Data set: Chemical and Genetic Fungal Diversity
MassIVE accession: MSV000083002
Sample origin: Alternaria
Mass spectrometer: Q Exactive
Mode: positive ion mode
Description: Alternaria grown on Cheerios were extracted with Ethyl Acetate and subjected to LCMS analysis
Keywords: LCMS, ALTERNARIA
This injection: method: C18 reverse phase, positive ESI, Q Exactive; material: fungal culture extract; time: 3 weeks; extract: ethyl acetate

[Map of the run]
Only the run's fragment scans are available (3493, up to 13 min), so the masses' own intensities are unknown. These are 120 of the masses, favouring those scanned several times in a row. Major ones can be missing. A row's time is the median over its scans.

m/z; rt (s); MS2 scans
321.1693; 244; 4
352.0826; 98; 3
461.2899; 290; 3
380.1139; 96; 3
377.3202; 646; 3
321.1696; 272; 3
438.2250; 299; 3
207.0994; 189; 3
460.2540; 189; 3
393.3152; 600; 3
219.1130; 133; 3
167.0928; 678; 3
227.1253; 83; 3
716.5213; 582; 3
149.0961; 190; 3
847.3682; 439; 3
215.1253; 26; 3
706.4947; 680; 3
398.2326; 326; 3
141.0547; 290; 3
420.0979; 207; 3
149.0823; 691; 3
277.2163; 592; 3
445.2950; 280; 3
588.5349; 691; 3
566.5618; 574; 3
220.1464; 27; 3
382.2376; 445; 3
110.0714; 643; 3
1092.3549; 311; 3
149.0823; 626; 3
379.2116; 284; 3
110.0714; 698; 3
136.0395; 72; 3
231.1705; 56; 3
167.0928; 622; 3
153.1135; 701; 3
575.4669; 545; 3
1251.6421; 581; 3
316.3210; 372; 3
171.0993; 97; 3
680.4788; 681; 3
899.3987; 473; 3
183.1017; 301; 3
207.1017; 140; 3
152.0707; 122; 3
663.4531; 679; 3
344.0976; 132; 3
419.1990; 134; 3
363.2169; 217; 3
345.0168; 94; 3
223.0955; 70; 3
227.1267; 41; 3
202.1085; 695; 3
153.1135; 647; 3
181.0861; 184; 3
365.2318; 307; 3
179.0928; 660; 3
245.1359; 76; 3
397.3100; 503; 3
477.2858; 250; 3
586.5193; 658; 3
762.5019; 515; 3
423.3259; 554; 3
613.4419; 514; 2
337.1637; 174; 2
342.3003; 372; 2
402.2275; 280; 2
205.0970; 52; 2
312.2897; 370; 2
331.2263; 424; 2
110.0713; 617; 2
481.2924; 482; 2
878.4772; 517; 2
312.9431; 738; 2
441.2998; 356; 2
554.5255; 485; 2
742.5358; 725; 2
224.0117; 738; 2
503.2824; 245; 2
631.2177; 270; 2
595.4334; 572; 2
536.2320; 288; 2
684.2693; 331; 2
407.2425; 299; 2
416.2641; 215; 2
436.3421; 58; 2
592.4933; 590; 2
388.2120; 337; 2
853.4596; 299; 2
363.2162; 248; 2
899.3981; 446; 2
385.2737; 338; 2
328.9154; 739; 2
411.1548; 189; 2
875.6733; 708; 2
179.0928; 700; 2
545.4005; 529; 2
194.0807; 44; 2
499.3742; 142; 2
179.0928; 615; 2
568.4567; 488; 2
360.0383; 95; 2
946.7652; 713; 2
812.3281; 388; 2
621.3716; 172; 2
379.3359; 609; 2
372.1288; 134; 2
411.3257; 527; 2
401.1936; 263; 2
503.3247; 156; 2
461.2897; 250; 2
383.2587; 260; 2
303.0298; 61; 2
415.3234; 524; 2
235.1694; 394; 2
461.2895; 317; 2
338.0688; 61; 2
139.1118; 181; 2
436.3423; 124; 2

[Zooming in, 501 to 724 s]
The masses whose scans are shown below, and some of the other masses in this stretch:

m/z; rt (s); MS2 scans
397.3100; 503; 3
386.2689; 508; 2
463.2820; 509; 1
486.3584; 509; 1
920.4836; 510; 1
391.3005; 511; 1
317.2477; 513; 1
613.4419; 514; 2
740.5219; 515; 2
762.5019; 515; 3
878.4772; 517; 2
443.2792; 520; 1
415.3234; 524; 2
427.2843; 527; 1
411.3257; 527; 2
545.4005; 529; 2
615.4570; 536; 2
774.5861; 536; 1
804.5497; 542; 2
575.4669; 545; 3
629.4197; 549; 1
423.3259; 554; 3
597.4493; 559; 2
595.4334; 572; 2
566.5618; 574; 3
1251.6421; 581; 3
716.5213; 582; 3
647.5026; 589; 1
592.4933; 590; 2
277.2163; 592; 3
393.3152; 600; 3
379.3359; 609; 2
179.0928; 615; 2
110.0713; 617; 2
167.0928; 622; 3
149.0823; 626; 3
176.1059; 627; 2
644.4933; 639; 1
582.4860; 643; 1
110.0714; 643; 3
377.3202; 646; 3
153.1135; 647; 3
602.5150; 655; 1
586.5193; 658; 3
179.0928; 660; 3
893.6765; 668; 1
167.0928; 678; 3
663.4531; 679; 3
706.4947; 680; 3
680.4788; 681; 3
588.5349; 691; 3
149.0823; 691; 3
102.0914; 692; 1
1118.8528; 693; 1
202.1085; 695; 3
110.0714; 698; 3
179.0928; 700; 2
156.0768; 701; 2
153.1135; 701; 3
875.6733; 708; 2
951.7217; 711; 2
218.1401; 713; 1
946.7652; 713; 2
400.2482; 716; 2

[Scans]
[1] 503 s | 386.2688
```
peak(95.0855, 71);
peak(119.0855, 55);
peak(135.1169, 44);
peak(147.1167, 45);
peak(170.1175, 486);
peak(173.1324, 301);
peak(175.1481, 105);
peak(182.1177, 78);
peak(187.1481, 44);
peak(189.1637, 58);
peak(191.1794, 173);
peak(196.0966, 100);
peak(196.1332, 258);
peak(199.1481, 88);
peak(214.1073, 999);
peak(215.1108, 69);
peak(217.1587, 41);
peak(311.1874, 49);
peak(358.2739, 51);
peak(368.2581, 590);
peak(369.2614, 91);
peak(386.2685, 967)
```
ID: Ion C24H36NO3+, likely [M+H]+ of C24H35NO3; structure open.
Assigned peaks: 95.0855 C7H11+ | 119.0855 C9H11+ | 135.1169 C10H15+ | 147.1167 C11H15+ | 170.1175 C9H16NO2+ | 173.1324 C13H17+ | 175.1481 C13H19+ | 182.1177 C10H16NO2+ | 187.1481 C14H19+ | 189.1637 C14H21+ | 191.1794 C14H23+ | 196.0966 C10H14NO3+ | 196.1332 C11H18NO2+ | 199.1481 C15H19+ | 217.1587 C15H21O+ | 358.2739 C23H36NO2+ | 368.2581 C24H34NO2+ | 386.2685 precursor

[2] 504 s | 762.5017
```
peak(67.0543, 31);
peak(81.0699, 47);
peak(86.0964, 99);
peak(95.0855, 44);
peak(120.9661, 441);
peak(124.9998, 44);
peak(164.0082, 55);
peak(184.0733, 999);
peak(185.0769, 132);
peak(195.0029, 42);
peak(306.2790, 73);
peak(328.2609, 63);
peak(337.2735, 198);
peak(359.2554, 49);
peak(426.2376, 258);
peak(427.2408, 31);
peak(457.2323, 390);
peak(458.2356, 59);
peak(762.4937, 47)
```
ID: Best ion formula, uncertain: C41H74NNaO8P+. This scan alone may not settle the call.
Assigned peaks: 81.0699 C6H9+ | 86.0964 C5H12N+ | 95.0855 C7H11+ | 164.0082 C2H8NNaO4P+ | 195.0029 C3H9NaO6P+ | 306.2790 C20H36NO+ | 328.2609 C20H35NNaO+ | 337.2735 C21H37O3+ | 359.2554 C21H36NaO3+ | 426.2376 C20H38NNaO5P+ | 457.2323 C21H39NaO7P+

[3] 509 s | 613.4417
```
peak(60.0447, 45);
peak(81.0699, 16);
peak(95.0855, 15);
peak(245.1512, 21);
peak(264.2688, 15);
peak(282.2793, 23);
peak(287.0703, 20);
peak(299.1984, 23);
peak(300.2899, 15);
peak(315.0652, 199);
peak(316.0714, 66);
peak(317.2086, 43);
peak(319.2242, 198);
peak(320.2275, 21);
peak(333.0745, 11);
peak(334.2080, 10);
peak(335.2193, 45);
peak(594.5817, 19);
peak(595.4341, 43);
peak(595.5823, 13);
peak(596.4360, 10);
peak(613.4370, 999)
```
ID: Small ions: 95.0855 C7H11+, 81.0699 C6H9+, 60.0447 C2H6NO+. No confident formula. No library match.

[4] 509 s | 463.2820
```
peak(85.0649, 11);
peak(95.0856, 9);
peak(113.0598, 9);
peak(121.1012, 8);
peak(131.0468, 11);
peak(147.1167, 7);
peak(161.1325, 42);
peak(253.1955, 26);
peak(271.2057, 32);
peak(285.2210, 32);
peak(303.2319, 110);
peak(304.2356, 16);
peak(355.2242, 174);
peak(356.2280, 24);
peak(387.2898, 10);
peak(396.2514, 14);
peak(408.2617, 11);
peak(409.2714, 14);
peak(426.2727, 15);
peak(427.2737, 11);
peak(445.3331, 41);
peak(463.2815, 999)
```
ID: Ion C28H40NaO4+, likely [M+Na]+ of C28H40O4; structure open.
Assigned peaks: 85.0649 C5H9O+ | 95.0856 C7H11+ | 113.0598 C6H9O2+ | 121.1012 C9H13+ | 131.0468 C7H8NaO+ | 147.1167 C11H15+ | 161.1325 C12H17+ | 253.1955 C19H25+ | 271.2057 C19H27O+ | 285.2210 C20H29O+ | 303.2319 C20H31O2+ | 355.2242 C21H32NaO3+ | 387.2898 C25H39O3+ | 409.2714 C25H38NaO3+ | 463.2815 precursor
Possible structures for C28H40O4 [M+Na]+ (probability): Jiangxienone, CC(C)C(C)C=CC(C)C1CCC2C(=CC(=O)OC3(C)CCC=CC3=O)C(=O)CCC21C, p=0.43 | something else, p=0.57

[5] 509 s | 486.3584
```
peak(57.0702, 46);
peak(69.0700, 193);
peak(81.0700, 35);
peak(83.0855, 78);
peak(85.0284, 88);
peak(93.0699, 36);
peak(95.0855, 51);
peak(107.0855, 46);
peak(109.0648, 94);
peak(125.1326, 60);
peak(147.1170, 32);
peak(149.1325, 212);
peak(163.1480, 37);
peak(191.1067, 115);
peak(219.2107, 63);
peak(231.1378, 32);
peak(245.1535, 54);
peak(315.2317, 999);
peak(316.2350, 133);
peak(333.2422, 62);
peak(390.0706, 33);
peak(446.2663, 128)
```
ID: Best ion formula, uncertain: C30H48NO4+. This ion alone may not settle the call.
Assigned peaks: 57.0702 C4H9+ | 69.0700 C5H9+ | 83.0855 C6H11+ | 85.0284 C4H5O2+ | 95.0855 C7H11+ | 107.0855 C8H11+ | 109.0648 C7H9O+ | 125.1326 C9H17+ | 149.1325 C11H17+ | 191.1067 C12H15O2+ | 219.2107 C16H27+ | 245.1535 C16H21O2+ | 315.2317 C21H31O2+ | 333.2422 C21H33O3+

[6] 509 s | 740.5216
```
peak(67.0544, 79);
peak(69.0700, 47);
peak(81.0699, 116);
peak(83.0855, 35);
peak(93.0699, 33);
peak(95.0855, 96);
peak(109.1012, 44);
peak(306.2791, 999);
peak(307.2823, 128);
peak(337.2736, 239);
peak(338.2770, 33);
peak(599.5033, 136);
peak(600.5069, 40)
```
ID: [M+H]+ of C41H74NO8P; a weak lead is LNAPE 18:2/N-18:2, CCCCCC=CCC=CCCCCCCCC(=O)NCCOP(=O)(O)OCC(O)COC(=O)CCCCCCCC=CCC=CCCCCC or something close to it. Class: Glycerophospholipids.
Assigned peaks: 67.0544 C5H7+ | 69.0700 C5H9+ | 81.0699 C6H9+ | 95.0855 C7H11+ | 109.1012 C8H13+ | 306.2791 C20H36NO+ | 337.2736 C21H37O3+ | 599.5033 C39H67O4+

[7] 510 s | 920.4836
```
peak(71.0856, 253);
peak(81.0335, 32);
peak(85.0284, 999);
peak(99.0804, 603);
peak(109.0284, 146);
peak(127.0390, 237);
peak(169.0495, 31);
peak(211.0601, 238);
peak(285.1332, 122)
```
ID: Ion C44H74NO19+, likely [M+NH4]+ of C44H70O19; structure open.
Assigned peaks: 71.0856 C5H11+ | 85.0284 C4H5O2+ | 99.0804 C6H11O+ | 109.0284 C6H5O2+ | 127.0390 C6H7O3+ | 211.0601 C10H11O5+ | 285.1332 C14H21O6+

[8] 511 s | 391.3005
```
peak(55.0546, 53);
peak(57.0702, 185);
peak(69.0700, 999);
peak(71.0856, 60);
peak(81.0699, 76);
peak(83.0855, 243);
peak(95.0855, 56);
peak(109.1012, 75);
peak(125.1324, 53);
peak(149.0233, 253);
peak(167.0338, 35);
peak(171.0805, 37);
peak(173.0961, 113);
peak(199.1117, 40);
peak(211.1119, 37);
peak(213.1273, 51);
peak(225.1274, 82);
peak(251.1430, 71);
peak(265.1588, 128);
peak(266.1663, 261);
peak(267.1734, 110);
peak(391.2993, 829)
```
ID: Formula candidates: C28H39O+ 0.76. If C28H39O+: fragment formulas: 265.1588 C19H21O+, 251.1430 C18H19O+, 225.1274 C16H17O+, 213.1273 C15H17O+, 173.0961 C12H13O+, 125.1324 C9H17+, 109.1012 C8H13+, 95.0855 C7H11+, 83.0855 C6H11+, 81.0699 C6H9+, 71.0856 C5H11+, 69.0700 C5H9+, 57.0702 C4H9+, 55.0546 C4H7+. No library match.

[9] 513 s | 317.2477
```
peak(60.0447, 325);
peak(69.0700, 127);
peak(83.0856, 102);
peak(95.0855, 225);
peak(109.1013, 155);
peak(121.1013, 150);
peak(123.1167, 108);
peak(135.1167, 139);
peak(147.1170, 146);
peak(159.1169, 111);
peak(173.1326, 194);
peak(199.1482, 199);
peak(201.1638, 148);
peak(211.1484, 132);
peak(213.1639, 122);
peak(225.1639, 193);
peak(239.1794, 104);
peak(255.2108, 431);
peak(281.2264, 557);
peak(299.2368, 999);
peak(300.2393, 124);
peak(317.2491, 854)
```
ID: Ion C21H33O2+, likely [M+H]+ of C21H32O2; structure open.
Assigned peaks: 69.0700 C5H9+ | 83.0856 C6H11+ | 95.0855 C7H11+ | 109.1013 C8H13+ | 121.1013 C9H13+ | 123.1167 C9H15+ | 135.1167 C10H15+ | 147.1170 C11H15+ | 159.1169 C12H15+ | 173.1326 C13H17+ | 199.1482 C15H19+ | 201.1638 C15H21+ | 213.1639 C16H21+ | 239.1794 C18H23+ | 255.2108 C19H27+ | 281.2264 C21H29+ | 299.2368 C21H31O+ | 317.2491 precursor
Possible structures for C21H32O2 [M+H]+ (probability): 5beta-pregnan-3,20-dione, CC(=O)C1CCC2C3CCC4CC(=O)CCC4(C)C3CCC12C, p=0.16 | CC12CCC(O)CC1=CCC1C2CCC2(C)C(CC=O)CCC12, p=0.04 | something else, p=0.80

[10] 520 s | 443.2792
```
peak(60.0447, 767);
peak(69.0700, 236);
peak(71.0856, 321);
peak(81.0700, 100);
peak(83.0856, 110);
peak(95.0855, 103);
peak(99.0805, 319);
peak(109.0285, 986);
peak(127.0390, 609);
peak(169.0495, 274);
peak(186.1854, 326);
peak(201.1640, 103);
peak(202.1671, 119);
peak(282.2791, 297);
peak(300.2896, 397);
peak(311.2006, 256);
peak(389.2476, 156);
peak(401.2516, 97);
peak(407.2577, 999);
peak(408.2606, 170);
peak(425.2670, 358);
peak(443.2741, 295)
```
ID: Best ion formula, uncertain: C27H39O5+.
Assigned peaks: 69.0700 C5H9+ | 71.0856 C5H11+ | 81.0700 C6H9+ | 83.0856 C6H11+ | 95.0855 C7H11+ | 99.0805 C6H11O+ | 109.0285 C6H5O2+ | 127.0390 C6H7O3+ | 169.0495 C8H9O4+ | 201.1640 C15H21+ | 311.2006 C21H27O2+ | 389.2476 C27H33O2+ | 407.2577 C27H35O3+ | 443.2741 precursor

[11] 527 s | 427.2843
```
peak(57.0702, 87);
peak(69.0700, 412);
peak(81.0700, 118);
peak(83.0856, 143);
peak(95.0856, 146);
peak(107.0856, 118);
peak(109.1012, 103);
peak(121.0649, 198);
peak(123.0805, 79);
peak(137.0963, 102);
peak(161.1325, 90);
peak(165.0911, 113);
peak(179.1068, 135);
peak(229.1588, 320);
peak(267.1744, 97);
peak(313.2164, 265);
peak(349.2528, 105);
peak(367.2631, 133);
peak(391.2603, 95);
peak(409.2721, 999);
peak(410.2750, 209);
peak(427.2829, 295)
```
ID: Composition C27H39O4+; not identified further.
Assigned peaks: 57.0702 C4H9+ | 69.0700 C5H9+ | 81.0700 C6H9+ | 83.0856 C6H11+ | 95.0856 C7H11+ | 107.0856 C8H11+ | 109.1012 C8H13+ | 121.0649 C8H9O+ | 123.0805 C8H11O+ | 137.0963 C9H13O+ | 161.1325 C12H17+ | 165.0911 C10H13O2+ | 179.1068 C11H15O2+ | 229.1588 C16H21O+ | 267.1744 C19H23O+ | 313.2164 C21H29O2+ | 349.2528 C25H33O+ | 367.2631 C25H35O2+ | 427.2829 precursor

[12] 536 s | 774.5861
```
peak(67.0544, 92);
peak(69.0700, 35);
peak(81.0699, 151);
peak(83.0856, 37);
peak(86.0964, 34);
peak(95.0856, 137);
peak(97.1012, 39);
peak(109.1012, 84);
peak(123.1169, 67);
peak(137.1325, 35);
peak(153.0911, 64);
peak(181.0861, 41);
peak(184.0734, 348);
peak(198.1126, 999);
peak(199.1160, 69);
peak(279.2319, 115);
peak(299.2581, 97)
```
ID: Small ions: 153.0911 C9H13O2+, 123.1169 C9H15+, 109.1012 C8H13+, 95.0856 C7H11+, 81.0699 C6H9+, 67.0544 C5H7+. No confident formula. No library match.

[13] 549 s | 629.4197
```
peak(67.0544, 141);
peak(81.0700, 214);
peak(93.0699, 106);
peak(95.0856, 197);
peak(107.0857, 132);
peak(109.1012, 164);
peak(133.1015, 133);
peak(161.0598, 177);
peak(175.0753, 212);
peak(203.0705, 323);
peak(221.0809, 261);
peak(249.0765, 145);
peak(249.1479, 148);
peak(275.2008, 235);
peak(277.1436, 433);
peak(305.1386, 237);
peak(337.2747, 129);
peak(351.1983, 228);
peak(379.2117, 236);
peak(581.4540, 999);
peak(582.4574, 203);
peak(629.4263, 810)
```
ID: Small ions: 133.1015 C10H13+, 109.1012 C8H13+, 107.0857 C8H11+, 95.0856 C7H11+, 93.0699 C7H9+, 81.0700 C6H9+, 67.0544 C5H7+. No confident formula. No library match.

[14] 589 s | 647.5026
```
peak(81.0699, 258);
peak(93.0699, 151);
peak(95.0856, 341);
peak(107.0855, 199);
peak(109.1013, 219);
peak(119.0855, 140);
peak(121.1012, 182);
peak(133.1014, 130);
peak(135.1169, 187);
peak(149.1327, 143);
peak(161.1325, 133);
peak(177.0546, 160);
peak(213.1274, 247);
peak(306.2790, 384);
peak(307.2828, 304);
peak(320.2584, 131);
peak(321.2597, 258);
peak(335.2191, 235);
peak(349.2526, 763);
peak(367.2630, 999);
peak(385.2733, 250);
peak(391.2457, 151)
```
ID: Small ions: 161.1325 C12H17+, 149.1327 C11H17+, 135.1169 C10H15+, 133.1014 C10H13+, 121.1012 C9H13+, 119.0855 C9H11+, 109.1013 C8H13+, 107.0855 C8H11+, 95.0856 C7H11+, 93.0699 C7H9+, 81.0699 C6H9+. No confident formula. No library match.

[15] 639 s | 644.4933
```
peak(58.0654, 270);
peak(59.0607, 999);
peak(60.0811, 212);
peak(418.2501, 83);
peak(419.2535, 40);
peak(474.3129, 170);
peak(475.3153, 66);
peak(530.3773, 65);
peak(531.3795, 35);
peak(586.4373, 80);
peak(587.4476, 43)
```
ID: Small ions: 60.0811 C3H10N+, 59.0607 C2H7N2+, 58.0654 C3H8N+. No confident formula. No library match.

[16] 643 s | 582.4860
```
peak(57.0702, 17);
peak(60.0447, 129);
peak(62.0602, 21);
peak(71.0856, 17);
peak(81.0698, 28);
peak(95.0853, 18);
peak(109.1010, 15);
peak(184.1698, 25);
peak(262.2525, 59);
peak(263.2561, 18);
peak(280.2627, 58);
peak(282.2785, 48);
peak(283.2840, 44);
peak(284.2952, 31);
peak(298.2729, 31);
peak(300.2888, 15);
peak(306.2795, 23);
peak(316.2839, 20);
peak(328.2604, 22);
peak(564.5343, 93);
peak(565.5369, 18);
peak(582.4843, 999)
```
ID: Small ions: 109.1010 C8H13+, 95.0853 C7H11+, 81.0698 C6H9+, 71.0856 C5H11+, 62.0602 C2H8NO+, 60.0447 C2H6NO+, 57.0702 C4H9+. No confident formula. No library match.

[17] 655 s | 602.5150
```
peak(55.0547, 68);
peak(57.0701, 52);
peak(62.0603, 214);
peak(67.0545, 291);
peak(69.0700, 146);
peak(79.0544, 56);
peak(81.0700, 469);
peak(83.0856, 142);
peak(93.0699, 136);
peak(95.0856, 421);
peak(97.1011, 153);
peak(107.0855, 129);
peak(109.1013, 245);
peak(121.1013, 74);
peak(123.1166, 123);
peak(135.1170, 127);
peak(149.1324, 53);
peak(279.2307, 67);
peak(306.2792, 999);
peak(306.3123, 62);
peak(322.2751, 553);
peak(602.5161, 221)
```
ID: Best ion formula, uncertain: C38H68NO4+.
Assigned peaks: 55.0547 C4H7+ | 57.0701 C4H9+ | 62.0603 C2H8NO+ | 67.0545 C5H7+ | 69.0700 C5H9+ | 79.0544 C6H7+ | 81.0700 C6H9+ | 83.0856 C6H11+ | 93.0699 C7H9+ | 95.0856 C7H11+ | 97.1011 C7H13+ | 107.0855 C8H11+ | 109.1013 C8H13+ | 121.1013 C9H13+ | 123.1166 C9H15+ | 135.1170 C10H15+ | 149.1324 C11H17+ | 306.2792 C20H36NO+ | 322.2751 C20H36NO2+ | 602.5161 precursor

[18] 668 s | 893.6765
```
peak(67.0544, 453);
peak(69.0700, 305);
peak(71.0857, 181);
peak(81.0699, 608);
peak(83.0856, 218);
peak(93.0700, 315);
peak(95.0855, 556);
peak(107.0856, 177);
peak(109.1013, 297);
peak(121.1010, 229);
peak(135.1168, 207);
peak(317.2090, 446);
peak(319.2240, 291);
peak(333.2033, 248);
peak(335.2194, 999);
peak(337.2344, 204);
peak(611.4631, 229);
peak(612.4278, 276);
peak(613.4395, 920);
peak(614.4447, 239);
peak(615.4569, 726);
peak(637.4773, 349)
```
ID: Small ions: 135.1168 C10H15+, 121.1010 C9H13+, 109.1013 C8H13+, 107.0856 C8H11+, 95.0855 C7H11+, 93.0700 C7H9+, 83.0856 C6H11+, 81.0699 C6H9+, 71.0857 C5H11+, 69.0700 C5H9+, 67.0544 C5H7+. No confident formula. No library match.

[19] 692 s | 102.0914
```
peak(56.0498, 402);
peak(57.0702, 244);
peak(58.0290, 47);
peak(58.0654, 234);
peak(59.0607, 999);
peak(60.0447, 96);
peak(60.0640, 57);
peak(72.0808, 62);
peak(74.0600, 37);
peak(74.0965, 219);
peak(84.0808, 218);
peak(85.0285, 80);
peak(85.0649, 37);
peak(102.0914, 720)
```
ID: Composition C5H12NO+; not identified further.
Assigned peaks: 56.0498 C3H6N+ | 57.0702 C4H9+ | 58.0290 C2H4NO+ | 58.0654 C3H8N+ | 60.0447 C2H6NO+ | 72.0808 C4H10N+ | 74.0965 C4H12N+ | 84.0808 C5H10N+ | 102.0914 precursor

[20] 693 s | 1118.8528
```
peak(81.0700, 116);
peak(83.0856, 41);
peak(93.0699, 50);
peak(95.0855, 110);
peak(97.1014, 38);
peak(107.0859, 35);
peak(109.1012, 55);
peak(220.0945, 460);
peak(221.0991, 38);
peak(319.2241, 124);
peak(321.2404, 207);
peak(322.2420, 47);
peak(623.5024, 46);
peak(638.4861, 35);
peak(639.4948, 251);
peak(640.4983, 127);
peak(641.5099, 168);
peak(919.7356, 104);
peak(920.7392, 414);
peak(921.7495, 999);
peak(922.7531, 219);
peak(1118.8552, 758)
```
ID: Small ions: 109.1012 C8H13+, 95.0855 C7H11+, 81.0700 C6H9+. No confident formula. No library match.

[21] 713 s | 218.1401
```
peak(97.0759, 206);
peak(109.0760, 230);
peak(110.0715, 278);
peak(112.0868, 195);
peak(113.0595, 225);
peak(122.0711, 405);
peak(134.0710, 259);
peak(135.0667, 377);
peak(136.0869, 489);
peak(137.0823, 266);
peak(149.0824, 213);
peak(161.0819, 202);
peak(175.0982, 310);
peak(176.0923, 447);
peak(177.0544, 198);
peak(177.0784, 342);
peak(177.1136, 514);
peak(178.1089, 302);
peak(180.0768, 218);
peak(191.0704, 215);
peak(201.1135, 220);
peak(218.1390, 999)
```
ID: Best ion formula, uncertain: C11H16N5+.
Assigned peaks: 97.0759 C5H9N2+ | 109.0760 C6H9N2+ | 110.0715 C5H8N3+ | 112.0868 C5H10N3+ | 122.0711 C6H8N3+ | 134.0710 C7H8N3+ | 135.0667 C6H7N4+ | 136.0869 C7H10N3+ | 137.0823 C6H9N4+ | 149.0824 C7H9N4+ | 161.0819 C8H9N4+ | 175.0982 C9H11N4+ | 176.0923 C8H10N5+ | 178.1089 C8H12N5+ | 201.1135 C11H13N4+ | 218.1390 precursor

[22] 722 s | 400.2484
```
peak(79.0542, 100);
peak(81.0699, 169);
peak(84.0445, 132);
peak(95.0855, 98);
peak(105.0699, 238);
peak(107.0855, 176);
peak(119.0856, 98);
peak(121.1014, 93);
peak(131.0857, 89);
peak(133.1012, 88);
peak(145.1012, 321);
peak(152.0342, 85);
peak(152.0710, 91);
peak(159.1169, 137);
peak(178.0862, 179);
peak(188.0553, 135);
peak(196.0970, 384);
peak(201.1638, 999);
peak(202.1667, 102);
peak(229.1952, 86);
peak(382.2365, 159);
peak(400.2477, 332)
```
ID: Level 3: C24H33NO4 | [M+H]+ | Altersetin or isomer | CC=CC=CC1C=CC2CC(C)CCC2C1(C)C(O)=C1C(=O)C(C(C)O)N=C1O Could also be CC=CC=CC1C=CC2CC(C)CCC2C1(C)C(=O)c1c(O)[nH]c(C(C)O)c1O. Compound class: Organoheterocyclic compounds / Pyrrolines.
Assigned peaks: 79.0542 C6H7+ | 81.0699 C6H9+ | 84.0445 C4H6NO+ | 95.0855 C7H11+ | 105.0699 C8H9+ | 107.0855 C8H11+ | 119.0856 C9H11+ | 121.1014 C9H13+ | 131.0857 C10H11+ | 133.1012 C10H13+ | 145.1012 C11H13+ | 152.0342 C7H6NO3+ | 152.0710 C8H10NO2+ | 159.1169 C12H15+ | 178.0862 C10H12NO2+ | 196.0970 C10H14NO3+ | 201.1638 C15H21+ | 400.2477 precursor

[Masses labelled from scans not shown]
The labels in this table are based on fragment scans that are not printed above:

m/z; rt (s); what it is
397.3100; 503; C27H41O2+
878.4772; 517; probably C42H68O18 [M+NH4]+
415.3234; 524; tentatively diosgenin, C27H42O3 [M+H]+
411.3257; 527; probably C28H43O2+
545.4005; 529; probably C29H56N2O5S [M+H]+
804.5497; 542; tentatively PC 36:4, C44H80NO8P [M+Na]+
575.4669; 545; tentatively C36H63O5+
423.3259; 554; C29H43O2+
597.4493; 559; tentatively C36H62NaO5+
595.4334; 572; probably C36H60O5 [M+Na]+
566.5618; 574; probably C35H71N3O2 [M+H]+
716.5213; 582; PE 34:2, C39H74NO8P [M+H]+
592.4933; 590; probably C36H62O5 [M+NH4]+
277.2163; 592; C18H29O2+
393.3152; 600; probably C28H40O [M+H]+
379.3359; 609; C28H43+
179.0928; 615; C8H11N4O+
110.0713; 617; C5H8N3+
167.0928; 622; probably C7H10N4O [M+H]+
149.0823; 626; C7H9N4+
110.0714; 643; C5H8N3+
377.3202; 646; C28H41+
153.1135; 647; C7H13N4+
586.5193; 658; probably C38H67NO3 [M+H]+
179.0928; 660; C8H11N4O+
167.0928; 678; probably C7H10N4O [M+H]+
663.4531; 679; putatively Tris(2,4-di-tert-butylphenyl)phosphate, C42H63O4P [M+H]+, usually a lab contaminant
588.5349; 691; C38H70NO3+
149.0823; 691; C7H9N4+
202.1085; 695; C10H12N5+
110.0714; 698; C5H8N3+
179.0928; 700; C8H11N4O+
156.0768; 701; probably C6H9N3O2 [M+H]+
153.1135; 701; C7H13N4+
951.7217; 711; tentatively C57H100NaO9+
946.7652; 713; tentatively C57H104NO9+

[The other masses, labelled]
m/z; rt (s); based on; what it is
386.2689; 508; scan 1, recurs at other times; probably C24H35NO3 [M+H]+ (perhaps background, or a peak's tail)
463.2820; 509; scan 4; probably C28H40O4 [M+Na]+
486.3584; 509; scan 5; tentatively C30H48NO4+
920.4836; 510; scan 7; probably C44H70O19 [M+NH4]+
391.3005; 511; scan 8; unassigned
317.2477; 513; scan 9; probably C21H32O2 [M+H]+
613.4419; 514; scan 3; unassigned
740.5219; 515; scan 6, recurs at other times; tentatively LNAPE 18:2/N-18:2 or an isomer, C41H74NO8P [M+H]+ (perhaps background, or a peak's tail)
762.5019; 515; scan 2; tentatively C41H74NNaO8P+
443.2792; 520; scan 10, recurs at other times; tentatively C27H39O5+ (perhaps background, or a peak's tail)
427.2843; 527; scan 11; C27H39O4+
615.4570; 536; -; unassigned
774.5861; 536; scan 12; unassigned
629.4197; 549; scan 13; unassigned
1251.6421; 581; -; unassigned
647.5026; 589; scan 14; unassigned
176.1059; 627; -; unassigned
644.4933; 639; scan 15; unassigned
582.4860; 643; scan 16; unassigned
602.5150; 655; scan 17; tentatively C38H68NO4+
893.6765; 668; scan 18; unassigned
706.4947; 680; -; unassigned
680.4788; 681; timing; probably [M+NH4]+ of the molecule that gives 663.4531 (putatively Tris(2,4-di-tert-butylphenyl)phosphate), usually a lab contaminant
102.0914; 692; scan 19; C5H12NO+
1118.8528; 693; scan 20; unassigned
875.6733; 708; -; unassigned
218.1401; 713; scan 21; tentatively C11H16N5+
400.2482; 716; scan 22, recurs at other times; tentatively Altersetin or an isomer, C24H33NO4 [M+H]+ (perhaps background, or a peak's tail)

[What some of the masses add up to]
- At 679 s, 2 masses probably come from one molecule, putatively Tris(2,4-di-tert-butylphenyl)phosphate (C42H63O4P), usually a lab contaminant: 663.4531 [M+H]+ and 680.4788 [M+NH4]+.